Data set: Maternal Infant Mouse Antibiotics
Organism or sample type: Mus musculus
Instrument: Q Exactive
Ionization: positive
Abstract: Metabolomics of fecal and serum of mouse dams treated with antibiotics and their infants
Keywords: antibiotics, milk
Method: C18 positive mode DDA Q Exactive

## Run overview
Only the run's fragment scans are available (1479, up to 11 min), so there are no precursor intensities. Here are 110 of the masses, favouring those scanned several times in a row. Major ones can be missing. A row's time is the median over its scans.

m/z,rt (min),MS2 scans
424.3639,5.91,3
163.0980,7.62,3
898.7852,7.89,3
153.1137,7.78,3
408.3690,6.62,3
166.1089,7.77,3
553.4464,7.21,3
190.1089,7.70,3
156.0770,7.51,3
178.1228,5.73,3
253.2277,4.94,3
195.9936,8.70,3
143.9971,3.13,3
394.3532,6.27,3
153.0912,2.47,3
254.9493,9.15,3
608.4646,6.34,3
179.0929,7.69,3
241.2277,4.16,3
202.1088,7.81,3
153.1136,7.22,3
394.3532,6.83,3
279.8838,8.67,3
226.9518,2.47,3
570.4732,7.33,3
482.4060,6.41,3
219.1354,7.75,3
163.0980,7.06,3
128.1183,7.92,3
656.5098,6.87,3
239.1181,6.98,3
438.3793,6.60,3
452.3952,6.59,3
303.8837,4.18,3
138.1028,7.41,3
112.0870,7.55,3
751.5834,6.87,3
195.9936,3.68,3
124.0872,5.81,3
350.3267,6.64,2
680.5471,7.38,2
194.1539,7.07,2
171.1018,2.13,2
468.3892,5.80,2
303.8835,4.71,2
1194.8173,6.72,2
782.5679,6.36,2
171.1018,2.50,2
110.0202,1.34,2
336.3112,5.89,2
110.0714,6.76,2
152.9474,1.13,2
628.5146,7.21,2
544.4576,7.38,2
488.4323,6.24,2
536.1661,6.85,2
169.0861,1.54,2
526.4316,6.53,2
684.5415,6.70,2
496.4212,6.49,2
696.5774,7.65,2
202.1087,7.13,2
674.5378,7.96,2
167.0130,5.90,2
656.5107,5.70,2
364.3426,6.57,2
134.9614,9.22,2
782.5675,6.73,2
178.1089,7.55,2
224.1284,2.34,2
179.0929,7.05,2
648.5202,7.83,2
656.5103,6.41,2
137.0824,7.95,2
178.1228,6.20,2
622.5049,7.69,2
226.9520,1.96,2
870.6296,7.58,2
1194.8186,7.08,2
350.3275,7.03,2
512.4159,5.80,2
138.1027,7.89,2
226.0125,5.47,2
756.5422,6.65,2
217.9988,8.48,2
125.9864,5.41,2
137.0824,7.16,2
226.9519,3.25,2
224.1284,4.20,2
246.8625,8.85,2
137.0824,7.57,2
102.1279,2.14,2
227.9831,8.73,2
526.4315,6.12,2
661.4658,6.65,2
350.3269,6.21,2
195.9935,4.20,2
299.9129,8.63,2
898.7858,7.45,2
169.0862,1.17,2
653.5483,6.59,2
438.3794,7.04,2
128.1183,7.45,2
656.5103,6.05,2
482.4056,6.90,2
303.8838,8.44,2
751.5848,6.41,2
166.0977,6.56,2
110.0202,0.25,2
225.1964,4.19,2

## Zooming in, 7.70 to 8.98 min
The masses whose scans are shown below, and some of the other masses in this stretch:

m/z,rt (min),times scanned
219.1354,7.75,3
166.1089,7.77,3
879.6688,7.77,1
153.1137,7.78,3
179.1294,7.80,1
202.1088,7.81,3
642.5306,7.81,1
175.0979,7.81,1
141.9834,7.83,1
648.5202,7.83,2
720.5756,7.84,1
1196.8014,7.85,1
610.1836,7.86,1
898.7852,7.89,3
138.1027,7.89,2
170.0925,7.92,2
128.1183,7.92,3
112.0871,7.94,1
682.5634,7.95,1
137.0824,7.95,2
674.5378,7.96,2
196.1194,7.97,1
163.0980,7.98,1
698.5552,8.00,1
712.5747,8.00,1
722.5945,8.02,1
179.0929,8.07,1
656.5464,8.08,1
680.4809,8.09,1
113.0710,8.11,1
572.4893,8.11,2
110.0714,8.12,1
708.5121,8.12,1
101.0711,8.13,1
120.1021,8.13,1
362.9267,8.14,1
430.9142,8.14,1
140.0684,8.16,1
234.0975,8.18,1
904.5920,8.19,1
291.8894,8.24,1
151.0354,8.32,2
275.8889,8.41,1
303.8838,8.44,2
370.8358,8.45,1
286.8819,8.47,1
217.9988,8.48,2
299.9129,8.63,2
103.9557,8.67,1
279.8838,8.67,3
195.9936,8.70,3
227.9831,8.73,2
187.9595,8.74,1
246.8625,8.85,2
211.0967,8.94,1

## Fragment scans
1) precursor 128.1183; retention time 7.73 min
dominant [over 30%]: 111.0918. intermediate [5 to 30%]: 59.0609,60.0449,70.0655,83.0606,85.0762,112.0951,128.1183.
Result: Composition C6H14N3+; not identified further. Confidence 1.00.
Structure candidates for C6H13N3 [M+H]+, most likely first: 2-(2-methyl-4,5-dihydroimidazol-1-yl)ethanamine, CC1=NCCN1CCN 0.10; other 0.90
Peak assignments: 128.1183 C6H14N3+ (precursor); 111.0918 C6H11N2+ (NH3 lost); 85.0762 C4H9N2+ (C2H5N lost); 83.0606 C4H7N2+ (C2H7N lost); 70.0655 C4H8N+ (C2H6N2 lost); 59.0609 C2H7N2+ (C4H7N lost)

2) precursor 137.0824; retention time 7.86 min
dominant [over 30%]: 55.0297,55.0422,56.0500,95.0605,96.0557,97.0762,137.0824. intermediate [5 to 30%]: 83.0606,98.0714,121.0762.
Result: Composition C6H9N4+; not identified further. Confidence 0.99.
Peak assignments: 137.0824 C6H9N4+ (precursor); 98.0714 C4H8N3+ (C2HN lost); 97.0762 C5H9N2+ (CN2 lost); 96.0557 C4H6N3+ (C2H3N lost); 95.0605 C5H7N2+ (CH2N2 lost); 83.0606 C4H7N2+ (C2H2N2 lost); 56.0500 C3H6N+ (C3H3N3 lost); 55.0297 C2H3N2+ (C4H6N2 lost)

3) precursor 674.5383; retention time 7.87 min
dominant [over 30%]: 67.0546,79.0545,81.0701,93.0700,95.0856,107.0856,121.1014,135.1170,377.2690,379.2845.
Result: Lipid: TG 38:5 (C41H68O6, [M+NH4]+).
Peak assignments: 379.2845 C23H39O4+; 377.2690 C23H37O4+; 135.1170 C10H15+; 121.1014 C9H13+; 107.0856 C8H11+; 95.0856 C7H11+; 93.0700 C7H9+; 81.0701 C6H9+; 79.0545 C6H7+; 67.0546 C5H7+

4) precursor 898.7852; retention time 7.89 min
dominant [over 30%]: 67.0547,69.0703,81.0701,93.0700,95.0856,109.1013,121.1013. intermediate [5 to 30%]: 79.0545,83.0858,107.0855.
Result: C57H104NO6+; most likely C57H100O6 as [M+NH4]+. No structure assigned. Confidence 0.91.
Peak assignments: 121.1013 C9H13+; 109.1013 C8H13+; 107.0855 C8H11+; 95.0856 C7H11+; 93.0700 C7H9+; 83.0858 C6H11+; 81.0701 C6H9+; 79.0545 C6H7+; 69.0703 C5H9+; 67.0547 C5H7+

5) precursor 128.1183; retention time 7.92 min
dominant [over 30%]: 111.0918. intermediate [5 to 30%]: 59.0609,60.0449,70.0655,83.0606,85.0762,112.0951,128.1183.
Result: Composition C6H14N3+; not identified further. Confidence 1.00.
Structure candidates for C6H13N3 [M+H]+, most likely first: 2-(2-methyl-4,5-dihydroimidazol-1-yl)ethanamine, CC1=NCCN1CCN 0.10; other 0.90
Peak assignments: 128.1183 C6H14N3+ (precursor); 111.0918 C6H11N2+ (NH3 lost); 85.0762 C4H9N2+ (C2H5N lost); 83.0606 C4H7N2+ (C2H7N lost); 70.0655 C4H8N+ (C2H6N2 lost); 59.0609 C2H7N2+ (C4H7N lost)

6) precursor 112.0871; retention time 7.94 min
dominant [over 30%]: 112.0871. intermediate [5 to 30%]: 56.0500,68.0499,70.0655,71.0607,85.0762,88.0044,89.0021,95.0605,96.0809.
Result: Composition C5H10N3+; not identified further. Confidence 1.00.
Peak assignments: 112.0871 C5H10N3+ (precursor); 95.0605 C5H7N2+ (NH3 lost); 85.0762 C4H9N2+ (HCN lost); 71.0607 C3H7N2+ (C2H3N lost); 70.0655 C4H8N+ (CH2N2 lost); 68.0499 C4H6N+ (CH4N2 lost); 56.0500 C3H6N+ (C2H4N2 lost)

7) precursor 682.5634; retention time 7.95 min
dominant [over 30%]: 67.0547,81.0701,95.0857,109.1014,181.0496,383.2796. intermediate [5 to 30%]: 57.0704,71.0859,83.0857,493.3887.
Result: Ion formula probably C40H76NO7+.
Peak assignments: 493.3887 C30H53O5+ (C10H23NO2 lost); 383.2796 C22H39O5+; 181.0496 C9H9O4+; 109.1014 C8H13+; 95.0857 C7H11+; 83.0857 C6H11+; 81.0701 C6H9+; 71.0859 C5H11+; 67.0547 C5H7+; 57.0704 C4H9+

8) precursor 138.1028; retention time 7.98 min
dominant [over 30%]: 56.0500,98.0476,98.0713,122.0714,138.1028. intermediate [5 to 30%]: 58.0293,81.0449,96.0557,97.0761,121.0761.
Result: Composition C7H12N3+; not identified further. Confidence 0.98.
Peak assignments: 138.1028 C7H12N3+ (precursor); 122.0714 C6H8N3+ (CH4 lost); 121.0761 C7H9N2+ (NH3 lost); 98.0713 C4H8N3+ (C3H4 lost); 97.0761 C5H9N2+ (C2H3N lost); 96.0557 C4H6N3+ (C3H6 lost); 81.0449 C4H5N2+ (C3H7N lost); 56.0500 C3H6N+ (C4H6N2 lost)

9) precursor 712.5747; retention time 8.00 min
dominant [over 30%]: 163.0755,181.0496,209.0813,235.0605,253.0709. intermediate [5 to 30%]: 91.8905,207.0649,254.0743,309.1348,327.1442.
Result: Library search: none. No formula scored well.

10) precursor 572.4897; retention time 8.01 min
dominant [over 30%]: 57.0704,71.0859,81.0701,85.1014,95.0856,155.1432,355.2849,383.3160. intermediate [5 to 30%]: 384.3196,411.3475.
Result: triacylglycerol; TG 30:0; C33H62O6; [M+NH4]+.
Peak assignments: 411.3475 C25H47O4+ (C8H19NO2 lost); 383.3160 C23H43O4+ (C10H23NO2 lost); 355.2849 C21H39O4+; 155.1432 C10H19O+; 95.0856 C7H11+; 85.1014 C6H13+; 81.0701 C6H9+; 71.0859 C5H11+; 57.0704 C4H9+

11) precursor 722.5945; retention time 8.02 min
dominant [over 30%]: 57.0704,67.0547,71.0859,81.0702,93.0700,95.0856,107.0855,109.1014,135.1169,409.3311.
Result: Ion formula probably C43H80NO7+.
Peak assignments: 409.3311 C25H45O4+; 135.1169 C10H15+; 109.1014 C8H13+; 107.0855 C8H11+; 95.0856 C7H11+; 93.0700 C7H9+; 81.0702 C6H9+; 71.0859 C5H11+; 67.0547 C5H7+; 57.0704 C4H9+

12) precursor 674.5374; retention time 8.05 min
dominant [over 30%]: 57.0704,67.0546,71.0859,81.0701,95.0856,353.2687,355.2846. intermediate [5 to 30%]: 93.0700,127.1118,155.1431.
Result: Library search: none. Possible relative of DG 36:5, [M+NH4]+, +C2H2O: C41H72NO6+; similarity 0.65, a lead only. Candidate ion formulas, none certain: C41H72NO6+ 0.59. The first would be C41H68O6 as [M+NH4]+. Assuming C41H72NO6+: assigned ions: 355.2846 C21H39O4+, 353.2687 C21H37O4+, 155.1431 C10H19O+, 127.1118 C8H15O+, 95.0856 C7H11+, 93.0700 C7H9+, 81.0701 C6H9+, 71.0859 C5H11+, 67.0546 C5H7+, 57.0704 C4H9+.

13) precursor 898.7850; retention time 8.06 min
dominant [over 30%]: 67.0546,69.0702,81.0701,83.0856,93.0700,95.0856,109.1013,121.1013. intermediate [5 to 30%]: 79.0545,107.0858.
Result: C57H104NO6+; most likely C57H100O6 as [M+NH4]+. No structure assigned. Confidence 0.91.
Peak assignments: 121.1013 C9H13+; 109.1013 C8H13+; 107.0858 C8H11+; 95.0856 C7H11+; 93.0700 C7H9+; 83.0856 C6H11+; 81.0701 C6H9+; 79.0545 C6H7+; 69.0702 C5H9+; 67.0546 C5H7+

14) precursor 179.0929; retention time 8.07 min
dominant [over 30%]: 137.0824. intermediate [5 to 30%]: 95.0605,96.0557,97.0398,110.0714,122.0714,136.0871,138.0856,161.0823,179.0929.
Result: Composition C8H11N4O+; not identified further. Confidence 0.96.
Peak assignments: 179.0929 C8H11N4O+ (precursor); 161.0823 C8H9N4+ (H2O lost); 137.0824 C6H9N4+ (C2H2O lost); 136.0871 C7H10N3+ (HNCO lost); 122.0714 C6H8N3+ (C2H3NO lost); 110.0714 C5H8N3+ (C3H3NO lost); 97.0398 C4H5N2O+ (C4H6N2 lost); 96.0557 C4H6N3+ (C4H5NO lost); 95.0605 C5H7N2+ (C3H4N2O lost)

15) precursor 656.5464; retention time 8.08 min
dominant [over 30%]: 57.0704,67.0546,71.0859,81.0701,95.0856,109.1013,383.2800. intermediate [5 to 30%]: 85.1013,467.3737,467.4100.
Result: Ion formula probably C38H74NO7+.
Peak assignments: 467.4100 C29H55O4+ (C9H19NO3 lost); 467.3737 C28H51O5+ (C10H23NO2 lost); 383.2800 C22H39O5+; 109.1013 C8H13+; 95.0856 C7H11+; 85.1013 C6H13+; 81.0701 C6H9+; 71.0859 C5H11+; 67.0546 C5H7+; 57.0704 C4H9+

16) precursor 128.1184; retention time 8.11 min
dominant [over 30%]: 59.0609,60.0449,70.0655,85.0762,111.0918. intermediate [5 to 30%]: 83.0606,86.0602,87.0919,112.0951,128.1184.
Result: Composition C6H14N3+; not identified further. Confidence 1.00.
Structure candidates for C6H13N3 [M+H]+, most likely first: 2-(2-methyl-4,5-dihydroimidazol-1-yl)ethanamine, CC1=NCCN1CCN 0.10; other 0.90
Peak assignments: 128.1184 C6H14N3+ (precursor); 111.0918 C6H11N2+ (NH3 lost); 87.0919 C4H11N2+ (C2H3N lost); 85.0762 C4H9N2+ (C2H5N lost); 83.0606 C4H7N2+ (C2H7N lost); 70.0655 C4H8N+ (C2H6N2 lost); 59.0609 C2H7N2+ (C4H7N lost)

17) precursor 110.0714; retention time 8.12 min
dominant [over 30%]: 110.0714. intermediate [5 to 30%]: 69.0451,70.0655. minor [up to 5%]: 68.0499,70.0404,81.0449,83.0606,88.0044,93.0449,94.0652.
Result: Composition C5H8N3+; not identified further. Possibly formed in the source. Confidence 1.00.
Peak assignments: 110.0714 C5H8N3+ (precursor); 93.0449 C5H5N2+ (NH3 lost); 83.0606 C4H7N2+ (HCN lost); 81.0449 C4H5N2+ (CH3N lost); 70.0655 C4H8N+ (CN2 lost); 69.0451 C3H5N2+ (C2H3N lost); 68.0499 C4H6N+ (CH2N2 lost)

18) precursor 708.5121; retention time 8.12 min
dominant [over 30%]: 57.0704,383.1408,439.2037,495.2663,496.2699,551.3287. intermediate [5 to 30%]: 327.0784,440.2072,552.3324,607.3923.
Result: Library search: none. No formula scored well. Low-mass fragments fit 57.0704 C4H9+.

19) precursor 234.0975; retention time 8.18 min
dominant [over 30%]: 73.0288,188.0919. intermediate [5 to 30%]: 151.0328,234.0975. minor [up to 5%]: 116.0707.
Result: Composition C9H16NO6+; not identified further. Confidence 0.99. Class: Carboxylic acids and derivatives.
Structure candidates for C9H15NO6 [M+H]+, most likely first: 2-[bis(2-formyloxyethyl)amino]ethyl formate, O=COCCN(CCOC=O)CCOC=O 0.42; 3-[bis(2-formyloxyethyl)amino]propanoic acid, O=COCCN(CCOC=O)CCC(=O)O 0.05; 3-[bis(2-carboxyethyl)amino]propanoic acid, O=C(O)CCN(CCC(=O)O)CCC(=O)O 0.04; other 0.49
Peak assignments: 234.0975 C9H16NO6+ (precursor); 188.0919 C8H14NO4+ (CH2O2 lost); 116.0707 C5H10NO2+ (C4H6O4 lost); 73.0288 C3H5O2+ (C6H11NO4 lost)

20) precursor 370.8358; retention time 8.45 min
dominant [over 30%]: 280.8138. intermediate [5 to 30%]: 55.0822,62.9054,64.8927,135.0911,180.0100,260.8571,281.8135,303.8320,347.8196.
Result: Reads as inorganic or metal-containing ion. Confidence 0.80.

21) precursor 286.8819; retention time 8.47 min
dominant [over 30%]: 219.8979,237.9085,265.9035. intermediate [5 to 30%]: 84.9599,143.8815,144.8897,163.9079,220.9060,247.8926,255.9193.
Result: Reads as inorganic or metal-containing ion. Confidence 0.65.

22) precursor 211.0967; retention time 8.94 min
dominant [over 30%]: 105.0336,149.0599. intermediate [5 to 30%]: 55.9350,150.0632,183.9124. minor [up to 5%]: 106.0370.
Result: Composition C11H15O4+; not identified further. This ion alone may not settle the call. Confidence 0.98.
Peak assignments: 149.0599 C9H9O2+ (C2H6O2 lost); 105.0336 C7H5O+ (C4H10O3 lost)

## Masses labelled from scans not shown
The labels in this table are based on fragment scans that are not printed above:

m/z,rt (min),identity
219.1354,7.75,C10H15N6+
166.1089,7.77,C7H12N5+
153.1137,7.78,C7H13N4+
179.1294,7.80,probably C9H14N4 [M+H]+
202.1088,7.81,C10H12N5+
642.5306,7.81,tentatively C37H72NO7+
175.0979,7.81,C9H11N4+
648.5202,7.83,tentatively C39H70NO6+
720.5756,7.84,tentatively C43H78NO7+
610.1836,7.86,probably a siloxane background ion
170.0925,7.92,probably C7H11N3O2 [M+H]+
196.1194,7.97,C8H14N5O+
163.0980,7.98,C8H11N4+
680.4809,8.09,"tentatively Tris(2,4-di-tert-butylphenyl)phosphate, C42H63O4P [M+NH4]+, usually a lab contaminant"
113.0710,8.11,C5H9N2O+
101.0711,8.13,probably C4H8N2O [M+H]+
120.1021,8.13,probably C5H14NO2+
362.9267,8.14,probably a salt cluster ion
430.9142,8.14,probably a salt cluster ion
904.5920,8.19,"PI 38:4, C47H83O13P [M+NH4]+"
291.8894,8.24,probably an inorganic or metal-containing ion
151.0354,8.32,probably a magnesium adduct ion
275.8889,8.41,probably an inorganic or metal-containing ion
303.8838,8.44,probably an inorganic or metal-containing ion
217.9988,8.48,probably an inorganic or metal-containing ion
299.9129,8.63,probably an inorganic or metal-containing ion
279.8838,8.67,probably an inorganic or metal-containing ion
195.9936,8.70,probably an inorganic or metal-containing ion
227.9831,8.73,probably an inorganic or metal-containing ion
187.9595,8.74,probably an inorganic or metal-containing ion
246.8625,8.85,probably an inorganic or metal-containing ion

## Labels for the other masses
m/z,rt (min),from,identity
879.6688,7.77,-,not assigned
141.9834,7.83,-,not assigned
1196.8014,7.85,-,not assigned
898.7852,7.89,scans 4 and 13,probably C57H100O6 [M+NH4]+
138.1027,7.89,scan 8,C7H12N3+
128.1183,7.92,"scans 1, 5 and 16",C6H14N3+
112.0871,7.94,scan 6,C5H10N3+
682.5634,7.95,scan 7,tentatively C40H76NO7+
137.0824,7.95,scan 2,C6H9N4+
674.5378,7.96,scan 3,"TG 38:5, C41H68O6 [M+NH4]+"
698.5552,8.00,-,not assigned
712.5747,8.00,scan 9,not assigned
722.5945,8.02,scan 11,tentatively C43H80NO7+
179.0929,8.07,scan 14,C8H11N4O+
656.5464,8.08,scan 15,tentatively C38H74NO7+
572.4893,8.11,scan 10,"TG 30:0, C33H62O6 [M+NH4]+"
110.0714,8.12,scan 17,C5H8N3+
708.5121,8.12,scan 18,not assigned
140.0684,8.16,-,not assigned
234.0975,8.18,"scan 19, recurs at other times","C9H16NO6+ (perhaps background, or a peak's tail)"
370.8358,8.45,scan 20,probably an inorganic or metal-containing ion
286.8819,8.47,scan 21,probably an inorganic or metal-containing ion
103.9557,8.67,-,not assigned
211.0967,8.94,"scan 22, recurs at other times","probably C11H15O4+ (perhaps background, or a peak's tail)"